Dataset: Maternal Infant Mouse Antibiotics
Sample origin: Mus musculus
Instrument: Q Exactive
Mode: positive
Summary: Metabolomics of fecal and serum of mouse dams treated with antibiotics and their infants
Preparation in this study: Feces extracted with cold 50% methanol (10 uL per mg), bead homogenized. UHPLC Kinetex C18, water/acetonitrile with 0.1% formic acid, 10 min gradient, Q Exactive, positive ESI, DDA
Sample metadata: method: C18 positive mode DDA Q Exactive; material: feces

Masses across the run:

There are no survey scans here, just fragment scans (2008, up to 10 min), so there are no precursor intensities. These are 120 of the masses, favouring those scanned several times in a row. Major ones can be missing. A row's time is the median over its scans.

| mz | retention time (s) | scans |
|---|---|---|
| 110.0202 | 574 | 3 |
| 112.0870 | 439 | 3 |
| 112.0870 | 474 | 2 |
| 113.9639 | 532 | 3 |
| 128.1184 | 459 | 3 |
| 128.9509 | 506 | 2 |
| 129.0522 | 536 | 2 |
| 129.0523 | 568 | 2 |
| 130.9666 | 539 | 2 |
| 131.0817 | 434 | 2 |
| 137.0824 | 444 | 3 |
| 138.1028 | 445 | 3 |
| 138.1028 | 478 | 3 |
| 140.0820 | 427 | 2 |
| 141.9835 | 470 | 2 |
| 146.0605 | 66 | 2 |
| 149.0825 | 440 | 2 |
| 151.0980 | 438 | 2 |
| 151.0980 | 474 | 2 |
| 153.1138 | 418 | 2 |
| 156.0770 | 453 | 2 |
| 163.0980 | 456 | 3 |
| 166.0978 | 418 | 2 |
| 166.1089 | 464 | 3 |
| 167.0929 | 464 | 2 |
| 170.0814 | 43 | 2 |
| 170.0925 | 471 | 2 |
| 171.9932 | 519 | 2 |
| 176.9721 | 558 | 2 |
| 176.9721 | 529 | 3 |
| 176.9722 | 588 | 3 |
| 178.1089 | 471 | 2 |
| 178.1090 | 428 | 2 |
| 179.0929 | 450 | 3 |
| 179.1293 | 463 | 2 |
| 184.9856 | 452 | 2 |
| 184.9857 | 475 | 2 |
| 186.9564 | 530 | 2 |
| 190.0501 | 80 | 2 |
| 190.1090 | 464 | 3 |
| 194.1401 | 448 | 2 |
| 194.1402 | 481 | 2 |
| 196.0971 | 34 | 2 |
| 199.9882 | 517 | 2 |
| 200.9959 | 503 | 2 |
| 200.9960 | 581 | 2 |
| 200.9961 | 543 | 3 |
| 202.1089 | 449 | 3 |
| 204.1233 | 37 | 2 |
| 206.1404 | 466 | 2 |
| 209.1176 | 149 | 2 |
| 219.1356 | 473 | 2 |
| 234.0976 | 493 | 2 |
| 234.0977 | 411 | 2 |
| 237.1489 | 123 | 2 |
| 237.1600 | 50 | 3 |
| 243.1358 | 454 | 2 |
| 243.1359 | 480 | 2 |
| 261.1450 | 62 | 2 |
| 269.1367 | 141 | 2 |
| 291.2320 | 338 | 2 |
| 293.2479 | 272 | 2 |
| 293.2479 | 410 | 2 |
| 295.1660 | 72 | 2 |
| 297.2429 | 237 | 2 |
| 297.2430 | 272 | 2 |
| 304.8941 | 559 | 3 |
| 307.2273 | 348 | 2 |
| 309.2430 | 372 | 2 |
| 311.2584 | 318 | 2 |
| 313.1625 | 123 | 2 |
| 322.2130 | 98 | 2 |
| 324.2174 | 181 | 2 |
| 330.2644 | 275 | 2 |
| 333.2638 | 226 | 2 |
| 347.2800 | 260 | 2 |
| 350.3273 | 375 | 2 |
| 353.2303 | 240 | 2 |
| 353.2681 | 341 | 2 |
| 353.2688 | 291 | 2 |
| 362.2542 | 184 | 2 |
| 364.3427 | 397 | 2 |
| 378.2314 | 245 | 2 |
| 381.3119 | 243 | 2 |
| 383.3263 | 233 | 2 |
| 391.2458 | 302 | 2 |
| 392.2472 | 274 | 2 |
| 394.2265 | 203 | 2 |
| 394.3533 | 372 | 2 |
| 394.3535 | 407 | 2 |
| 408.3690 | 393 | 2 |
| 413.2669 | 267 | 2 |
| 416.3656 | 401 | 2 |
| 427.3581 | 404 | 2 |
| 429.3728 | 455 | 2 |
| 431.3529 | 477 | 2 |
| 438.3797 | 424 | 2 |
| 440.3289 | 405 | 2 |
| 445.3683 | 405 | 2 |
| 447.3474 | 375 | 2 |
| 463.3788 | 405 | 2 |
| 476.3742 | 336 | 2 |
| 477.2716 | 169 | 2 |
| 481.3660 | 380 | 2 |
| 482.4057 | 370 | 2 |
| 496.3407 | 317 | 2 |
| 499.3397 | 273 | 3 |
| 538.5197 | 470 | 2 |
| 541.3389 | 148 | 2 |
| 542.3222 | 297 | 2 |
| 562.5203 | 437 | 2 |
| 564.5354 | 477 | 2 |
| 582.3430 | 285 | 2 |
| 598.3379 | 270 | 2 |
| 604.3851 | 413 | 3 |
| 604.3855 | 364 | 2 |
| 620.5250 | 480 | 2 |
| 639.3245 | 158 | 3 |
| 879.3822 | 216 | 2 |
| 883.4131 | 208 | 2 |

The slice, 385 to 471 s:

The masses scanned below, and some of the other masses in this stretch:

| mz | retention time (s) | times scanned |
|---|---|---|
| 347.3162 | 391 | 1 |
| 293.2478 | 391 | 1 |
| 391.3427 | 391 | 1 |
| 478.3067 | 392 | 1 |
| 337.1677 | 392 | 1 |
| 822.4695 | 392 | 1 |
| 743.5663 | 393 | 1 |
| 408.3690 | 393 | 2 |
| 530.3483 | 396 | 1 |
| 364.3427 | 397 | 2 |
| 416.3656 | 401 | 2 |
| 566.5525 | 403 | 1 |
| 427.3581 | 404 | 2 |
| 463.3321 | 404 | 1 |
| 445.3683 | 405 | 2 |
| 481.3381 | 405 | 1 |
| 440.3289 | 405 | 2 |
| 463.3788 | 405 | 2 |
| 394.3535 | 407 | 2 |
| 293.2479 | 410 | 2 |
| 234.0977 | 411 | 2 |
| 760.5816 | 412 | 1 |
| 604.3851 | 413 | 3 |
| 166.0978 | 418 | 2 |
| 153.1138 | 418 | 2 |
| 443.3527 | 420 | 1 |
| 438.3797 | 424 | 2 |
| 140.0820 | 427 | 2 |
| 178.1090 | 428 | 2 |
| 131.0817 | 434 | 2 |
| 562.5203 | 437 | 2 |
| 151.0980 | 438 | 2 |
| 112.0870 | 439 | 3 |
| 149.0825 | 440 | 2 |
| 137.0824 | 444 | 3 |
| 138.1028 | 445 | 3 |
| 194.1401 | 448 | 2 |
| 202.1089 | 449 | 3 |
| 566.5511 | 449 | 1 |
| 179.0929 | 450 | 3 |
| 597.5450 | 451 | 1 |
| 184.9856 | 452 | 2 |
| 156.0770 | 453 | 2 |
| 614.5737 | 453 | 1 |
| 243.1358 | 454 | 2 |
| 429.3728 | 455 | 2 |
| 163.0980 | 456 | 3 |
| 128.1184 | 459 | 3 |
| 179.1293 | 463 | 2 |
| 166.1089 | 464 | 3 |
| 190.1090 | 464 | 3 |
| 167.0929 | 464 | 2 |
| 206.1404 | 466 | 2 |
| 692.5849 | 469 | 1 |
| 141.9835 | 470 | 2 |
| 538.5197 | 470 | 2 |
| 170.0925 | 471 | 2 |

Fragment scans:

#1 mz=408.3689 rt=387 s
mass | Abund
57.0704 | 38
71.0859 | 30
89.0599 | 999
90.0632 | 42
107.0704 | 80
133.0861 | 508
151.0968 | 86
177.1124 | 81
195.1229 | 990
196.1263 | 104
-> Tentatively 2-[2-[2-(2-tetradecoxyethoxy)ethoxy]ethoxy]ethanol, CCCCCCCCCCCCCCOCCOCCOCCOCCO or a related isomer (C22H46O5, [M+NH4]+). Likely class: Organooxygen compounds.
Assigned peaks: 107.0704 = C4H11O3+; 151.0968 = C6H15O4+; 195.1229 = C8H19O5+

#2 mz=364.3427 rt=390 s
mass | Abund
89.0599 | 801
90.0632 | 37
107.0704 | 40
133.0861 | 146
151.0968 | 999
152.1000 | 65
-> Tentatively 2-[2-(2-tetradecoxyethoxy)ethoxy]ethanol, CCCCCCCCCCCCCCOCCOCCOCCO or a related isomer (C20H42O4, [M+NH4]+). Likely class: Organooxygen compounds.
Assigned peaks: 107.0704 = C4H11O3+; 151.0968 = C6H15O4+

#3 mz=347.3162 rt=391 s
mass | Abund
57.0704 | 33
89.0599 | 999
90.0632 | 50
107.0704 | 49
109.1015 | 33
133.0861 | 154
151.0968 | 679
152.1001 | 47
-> Likely 2-[2-(2-tetradecoxyethoxy)ethoxy]ethanol, CCCCCCCCCCCCCCOCCOCCOCCO or a close isomer (C20H42O4, [M+H]+). Likely class: Organooxygen compounds.
Assigned peaks: 107.0704 = C4H11O3+; 151.0968 = C6H15O4+

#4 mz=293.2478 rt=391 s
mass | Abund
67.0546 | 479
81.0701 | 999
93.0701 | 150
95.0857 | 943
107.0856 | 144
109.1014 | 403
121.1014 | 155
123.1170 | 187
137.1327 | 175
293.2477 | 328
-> Tentatively the lipid FA 18:3 methyl ester (C19H32O2, [M+H]+).
Assigned peaks: 67.0546 = C5H7+; 81.0701 = C6H9+; 93.0701 = C7H9+; 95.0857 = C7H11+; 107.0856 = C8H11+; 109.1014 = C8H13+; 123.1170 = C9H15+; 137.1327 = C10H17+; 293.2477 = precursor

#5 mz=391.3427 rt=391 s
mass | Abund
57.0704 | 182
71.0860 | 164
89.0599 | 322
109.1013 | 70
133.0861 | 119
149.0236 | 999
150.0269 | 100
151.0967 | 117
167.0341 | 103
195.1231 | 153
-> Appears at about the same time as scan 1, and the two masses fit one molecule, C22H46O5, as [M+NH4]+ there and [M+H]+ here. That would make the ion C22H47O5+.

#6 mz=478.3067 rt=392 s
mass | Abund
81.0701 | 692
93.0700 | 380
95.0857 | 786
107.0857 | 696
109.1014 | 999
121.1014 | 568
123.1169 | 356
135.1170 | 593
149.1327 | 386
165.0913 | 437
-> Small ions: 165.0913 C10H13O2+, 149.1327 C11H17+, 135.1170 C10H15+, 123.1169 C9H15+, 109.1014 C8H13+, 107.0857 C8H11+, 95.0857 C7H11+, 93.0700 C7H9+, 81.0701 C6H9+. Candidate ion formulas, none certain: C29H40N3O3+, score 0.37. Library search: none.

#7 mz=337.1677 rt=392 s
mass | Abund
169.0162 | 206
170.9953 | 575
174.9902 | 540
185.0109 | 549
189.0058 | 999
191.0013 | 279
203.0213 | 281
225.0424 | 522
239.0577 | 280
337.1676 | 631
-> Likely metal adduct ion.

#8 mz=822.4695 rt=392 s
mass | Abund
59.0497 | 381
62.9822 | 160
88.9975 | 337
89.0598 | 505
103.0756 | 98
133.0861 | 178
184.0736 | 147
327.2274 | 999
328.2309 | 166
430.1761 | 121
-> Small ions: 133.0861 C6H13O3+, 103.0756 C5H11O2+, 89.0598 C4H9O2+, 59.0497 C3H7O+. No confident formula. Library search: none.

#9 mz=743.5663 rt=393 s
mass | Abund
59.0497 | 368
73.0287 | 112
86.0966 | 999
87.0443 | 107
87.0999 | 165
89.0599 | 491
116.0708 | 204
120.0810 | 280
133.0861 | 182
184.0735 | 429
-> Small ions: 133.0861 C6H13O3+, 120.0810 C8H10N+, 116.0708 C5H10NO2+, 89.0599 C4H9O2+, 87.0443 C4H7O2+, 86.0966 C5H12N+, 73.0287 C3H5O2+, 59.0497 C3H7O+. No confident formula. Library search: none.

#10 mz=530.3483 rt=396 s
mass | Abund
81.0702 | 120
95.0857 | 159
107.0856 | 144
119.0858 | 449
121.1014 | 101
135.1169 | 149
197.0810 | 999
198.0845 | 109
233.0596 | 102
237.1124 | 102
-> Best ion formula, uncertain: C31H48NO6+.
Assigned peaks: 81.0702 = C6H9+; 95.0857 = C7H11+; 107.0856 = C8H11+; 119.0858 = C9H11+; 135.1169 = C10H15+; 197.0810 = C10H13O4+; 233.0596 = C16H9O2+; 237.1124 = C13H17O4+

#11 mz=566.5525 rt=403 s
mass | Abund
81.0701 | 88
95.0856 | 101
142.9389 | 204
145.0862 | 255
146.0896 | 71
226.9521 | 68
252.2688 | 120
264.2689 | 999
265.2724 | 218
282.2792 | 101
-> Level 3: Cer 18:1;O2/18:0 | C36H71NO3 | [M+H]+. Double-bond positions are not determined.
Assigned peaks: 81.0701 = C6H9+; 95.0856 = C7H11+; 145.0862 = C7H13O3+; 252.2688 = C17H34N+; 264.2689 = C18H34N+; 282.2792 = C18H36NO+

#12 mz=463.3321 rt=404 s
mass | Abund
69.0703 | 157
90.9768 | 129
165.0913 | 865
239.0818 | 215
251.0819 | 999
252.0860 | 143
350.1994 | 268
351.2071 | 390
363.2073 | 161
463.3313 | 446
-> C30H43N2O2+; most likely C30H42N2O2 as [M+H]+. No structure assigned.
Assigned peaks: 69.0703 = C5H9+; 165.0913 = C10H13O2+; 239.0818 = C14H11N2O2+; 251.0819 = C15H11N2O2+; 350.1994 = C22H26N2O2+•; 351.2071 = C22H27N2O2+; 363.2073 = C23H27N2O2+; 463.3313 = precursor
Possible structures for C30H42N2O2 [M+H]+ (probability): 1,4-bis(2-ethylhexylamino)anthracene-9,10-dione, CCCCC(CC)CNc1ccc(NCC(CC)CCCC)c2c1C(=O)c1ccccc1C2=O, p=25%; 1-(2-ethylhexylamino)-4-(octylamino)anthracene-9,10-dione, CCCCCCCCNc1ccc(NCC(CC)CCCC)c2c1C(=O)c1ccccc1C2=O, p=11%; 1,4-bis(octylamino)anthracene-9,10-dione, CCCCCCCCNc1ccc(NCCCCCCCC)c2c1C(=O)c1ccccc1C2=O, p=10%; 1,4-bis(6-methylheptylamino)anthracene-9,10-dione, CC(C)CCCCCNc1ccc(NCCCCCC(C)C)c2c1C(=O)c1ccccc1C2=O, p=4%; something else, p=50%

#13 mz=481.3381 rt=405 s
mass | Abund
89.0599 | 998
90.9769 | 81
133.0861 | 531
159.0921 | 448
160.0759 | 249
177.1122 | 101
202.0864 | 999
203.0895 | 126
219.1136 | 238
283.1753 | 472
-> Small ions: 159.0921 C10H11N2+, 133.0861 C6H13O3+, 89.0599 C4H9O2+. No confident formula. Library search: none.

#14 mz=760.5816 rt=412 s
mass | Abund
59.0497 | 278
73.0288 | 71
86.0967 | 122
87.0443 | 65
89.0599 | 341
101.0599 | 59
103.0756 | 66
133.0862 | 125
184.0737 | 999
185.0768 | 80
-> Small ions: 133.0862 C6H13O3+, 103.0756 C5H11O2+, 101.0599 C5H9O2+, 89.0599 C4H9O2+, 87.0443 C4H7O2+, 86.0967 C5H12N+, 73.0288 C3H5O2+, 59.0497 C3H7O+. No confident formula. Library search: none.

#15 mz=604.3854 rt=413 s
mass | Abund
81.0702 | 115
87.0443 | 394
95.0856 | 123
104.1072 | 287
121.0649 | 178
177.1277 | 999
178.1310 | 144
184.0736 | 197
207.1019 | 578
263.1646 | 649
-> Composition C34H54NO8+; not identified further. Likely class: Benzene and substituted derivatives.
Assigned peaks: 81.0702 = C6H9+; 87.0443 = C4H7O2+; 95.0856 = C7H11+; 121.0649 = C8H9O+; 177.1277 = C12H17O+; 207.1019 = C12H15O3+; 263.1646 = C16H23O3+

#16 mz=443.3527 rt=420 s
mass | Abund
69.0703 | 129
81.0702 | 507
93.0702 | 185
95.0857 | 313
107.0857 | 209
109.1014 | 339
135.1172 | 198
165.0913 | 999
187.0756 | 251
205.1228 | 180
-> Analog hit: 24(S)-hydroxycholesterol | CC(C)C(O)CCC(C)C1CCC2C3CC=C4CC(O)CCC4(C)C3CCC12C | [M+H-H2O]+ | delta +58.0055 | +C2H2O2. 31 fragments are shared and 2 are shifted. That gives C29H47O3+. The scaffold is a hypothesis.
Assigned peaks: 69.0703 = C5H9+; 81.0702 = C6H9+; 93.0702 = C7H9+; 95.0857 = C7H11+; 107.0857 = C8H11+; 109.1014 = C8H13+; 135.1172 = C10H15+; 165.0913 = C10H13O2+; 205.1228 = C13H17O2+

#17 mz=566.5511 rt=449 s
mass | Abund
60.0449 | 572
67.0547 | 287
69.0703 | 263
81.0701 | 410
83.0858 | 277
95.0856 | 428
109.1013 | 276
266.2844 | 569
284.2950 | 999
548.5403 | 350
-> C36H72NO3+; most likely C36H71NO3 as [M+H]+. No structure assigned. Likely class: Sphingolipids.
Assigned peaks: 60.0449 = C2H6NO+; 67.0547 = C5H7+; 69.0703 = C5H9+; 81.0701 = C6H9+; 83.0858 = C6H11+; 95.0856 = C7H11+; 109.1013 = C8H13+; 266.2844 = C18H36N+; 284.2950 = C18H38NO+; 548.5403 = C36H70NO2+ (loss of H2O)

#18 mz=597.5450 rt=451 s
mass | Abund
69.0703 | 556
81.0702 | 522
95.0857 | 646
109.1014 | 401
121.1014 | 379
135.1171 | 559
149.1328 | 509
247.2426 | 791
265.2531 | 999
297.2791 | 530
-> C37H73O5+; most likely C37H72O5 as [M+H]+. No structure assigned. Likely class: Fatty Acyls.
Assigned peaks: 69.0703 = C5H9+; 81.0702 = C6H9+; 95.0857 = C7H11+; 109.1014 = C8H13+; 135.1171 = C10H15+; 149.1328 = C11H17+; 247.2426 = C18H31+; 265.2531 = C18H33O+; 297.2791 = C19H37O2+
Possible structures for C37H72O5 [M+H]+ (probability): (18-methoxy-18-oxooctadecan-7-yl) 12-hydroxyoctadecanoate, CCCCCCC(O)CCCCCCCCCCC(=O)OC(CCCCCC)CCCCCCCCCCC(=O)OC, p=26%; something else, p=74%

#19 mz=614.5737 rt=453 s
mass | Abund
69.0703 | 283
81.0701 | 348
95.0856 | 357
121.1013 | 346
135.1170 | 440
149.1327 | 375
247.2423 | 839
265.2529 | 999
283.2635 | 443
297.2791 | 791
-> Comes out with scan 18, and together they fit one molecule, C37H72O5, as [M+H]+ there and [M+NH4]+ here. Tentatively (18-methoxy-18-oxooctadecan-7-yl) 12-hydroxyoctadecanoate, CCCCCCC(O)CCCCCCCCCCC(=O)OC(CCCCCC)CCCCCCCCCCC(=O)OC or a related isomer (C37H72O5, [M+NH4]+). Likely class: Fatty Acyls.
Assigned peaks: 69.0703 = C5H9+; 81.0701 = C6H9+; 95.0856 = C7H11+; 135.1170 = C10H15+; 149.1327 = C11H17+; 247.2423 = C18H31+; 265.2529 = C18H33O+; 283.2635 = C18H35O2+; 297.2791 = C19H37O2+
Possible structures for C37H72O5 [M+NH4]+ (probability): (18-methoxy-18-oxooctadecan-7-yl) 12-hydroxyoctadecanoate, CCCCCCC(O)CCCCCCCCCCC(=O)OC(CCCCCC)CCCCCCCCCCC(=O)OC, p=20%; something else, p=80%

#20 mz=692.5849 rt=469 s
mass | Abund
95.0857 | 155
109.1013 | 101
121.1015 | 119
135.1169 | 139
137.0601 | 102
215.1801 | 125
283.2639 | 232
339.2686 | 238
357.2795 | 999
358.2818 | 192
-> C42H78NO6+; most likely C42H74O6 as [M+NH4]+. No structure assigned.
Assigned peaks: 95.0857 = C7H11+; 109.1013 = C8H13+; 135.1169 = C10H15+; 137.0601 = C8H9O2+; 215.1801 = C16H23+; 283.2639 = C18H35O2+; 339.2686 = C24H35O+; 357.2795 = C24H37O2+
Possible structures for C42H74O6 [M+NH4]+ (probability): CCCCCCC(O)CCCCCCCCCCC(=O)OC1CCC2(C)C(C1)CC(O)C1C2CCC2(C)C(C(C)CCC(=O)O)CCC12 (in silico), p=5%; CCCCCCC(O)CCCCCCCCCCC(=O)OC1CCC2(C)C(CCC3C2CC(O)C2(C)C(C(C)CCC(=O)O)CCC32)C1 (in silico), p=5%; something else, p=90%

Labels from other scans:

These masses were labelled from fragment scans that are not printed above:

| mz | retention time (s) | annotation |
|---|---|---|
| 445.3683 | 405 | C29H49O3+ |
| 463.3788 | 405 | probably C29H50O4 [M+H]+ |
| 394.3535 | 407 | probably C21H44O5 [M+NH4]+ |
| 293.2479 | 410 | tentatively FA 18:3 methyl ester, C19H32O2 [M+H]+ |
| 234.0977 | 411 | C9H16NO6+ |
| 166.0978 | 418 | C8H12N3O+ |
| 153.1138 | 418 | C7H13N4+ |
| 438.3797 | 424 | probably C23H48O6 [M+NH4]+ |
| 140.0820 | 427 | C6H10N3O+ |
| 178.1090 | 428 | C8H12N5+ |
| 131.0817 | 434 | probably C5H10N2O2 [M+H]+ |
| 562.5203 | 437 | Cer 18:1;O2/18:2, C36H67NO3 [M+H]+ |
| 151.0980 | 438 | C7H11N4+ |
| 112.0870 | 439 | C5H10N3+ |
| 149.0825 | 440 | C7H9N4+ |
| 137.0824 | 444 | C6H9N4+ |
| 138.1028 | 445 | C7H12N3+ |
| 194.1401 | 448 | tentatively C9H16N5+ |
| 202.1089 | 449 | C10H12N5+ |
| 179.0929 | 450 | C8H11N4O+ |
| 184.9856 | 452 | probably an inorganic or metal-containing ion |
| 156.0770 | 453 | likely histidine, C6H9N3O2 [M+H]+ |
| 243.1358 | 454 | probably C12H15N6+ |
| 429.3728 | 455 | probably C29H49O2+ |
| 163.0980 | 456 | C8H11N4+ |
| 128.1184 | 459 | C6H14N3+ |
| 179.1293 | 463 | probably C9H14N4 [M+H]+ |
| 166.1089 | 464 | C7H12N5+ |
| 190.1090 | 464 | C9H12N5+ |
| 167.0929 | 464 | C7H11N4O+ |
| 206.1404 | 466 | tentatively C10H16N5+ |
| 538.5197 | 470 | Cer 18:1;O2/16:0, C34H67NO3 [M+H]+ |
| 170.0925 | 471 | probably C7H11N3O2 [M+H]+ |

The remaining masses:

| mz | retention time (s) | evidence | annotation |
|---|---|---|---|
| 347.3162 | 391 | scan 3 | likely 2-[2-(2-tetradecoxyethoxy)ethoxy]ethanol or an isomer, C20H42O4 [M+H]+, usually a lab contaminant |
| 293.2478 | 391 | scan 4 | tentatively FA 18:3 methyl ester, C19H32O2 [M+H]+ |
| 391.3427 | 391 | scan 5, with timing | probably [M+H]+ of the molecule that gives 408.3690 (C22H46O5), usually a lab contaminant |
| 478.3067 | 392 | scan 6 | unassigned |
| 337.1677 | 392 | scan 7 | probably a metal adduct ion |
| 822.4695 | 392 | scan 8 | unassigned |
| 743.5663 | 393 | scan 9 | unassigned |
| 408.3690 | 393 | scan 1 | tentatively 2-[2-[2-(2-tetradecoxyethoxy)ethoxy]ethoxy]ethanol or an isomer, C22H46O5 [M+NH4]+, usually a lab contaminant |
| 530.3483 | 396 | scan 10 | tentatively C31H48NO6+ |
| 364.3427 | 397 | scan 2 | tentatively 2-[2-(2-tetradecoxyethoxy)ethoxy]ethanol or an isomer, C20H42O4 [M+NH4]+, usually a lab contaminant |
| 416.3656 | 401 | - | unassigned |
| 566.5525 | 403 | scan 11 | Cer 18:1;O2/18:0, C36H71NO3 [M+H]+ |
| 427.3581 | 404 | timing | probably [M+H-2H2O]+ of the molecule that gives 463.3788 (C29H50O4) |
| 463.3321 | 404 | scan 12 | probably C30H42N2O2 [M+H]+ |
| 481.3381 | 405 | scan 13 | unassigned |
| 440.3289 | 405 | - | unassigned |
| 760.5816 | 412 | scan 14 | unassigned |
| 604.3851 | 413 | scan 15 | C34H54NO8+ |
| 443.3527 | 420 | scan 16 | C29H47O3+ |
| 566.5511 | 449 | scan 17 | probably C36H71NO3 [M+H]+ |
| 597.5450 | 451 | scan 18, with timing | probably [M+H]+ of the molecule that gives 614.5737 (C37H72O5) |
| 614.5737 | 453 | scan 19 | tentatively (18-methoxy-18-oxooctadecan-7-yl) 12-hydroxyoctadecanoate or an isomer, C37H72O5 [M+NH4]+ |
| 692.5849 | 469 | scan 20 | probably C42H74O6 [M+NH4]+ |
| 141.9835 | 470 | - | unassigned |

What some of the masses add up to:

- At 393 s, 2 masses probably come from one molecule, tentatively 2-[2-[2-(2-tetradecoxyethoxy)ethoxy]ethoxy]ethanol or an isomer (C22H46O5), usually a lab contaminant: 408.3690 [M+NH4]+ and 391.3427 [M+H]+.
- At 405 s, 2 masses probably come from one molecule, C29H50O4: 463.3788 [M+H]+ and 427.3581 [M+H-2H2O]+.
- At 453 s, 2 masses probably come from one molecule, tentatively (18-methoxy-18-oxooctadecan-7-yl) 12-hydroxyoctadecanoate or an isomer (C37H72O5): 614.5737 [M+NH4]+ and 597.5450 [M+H]+.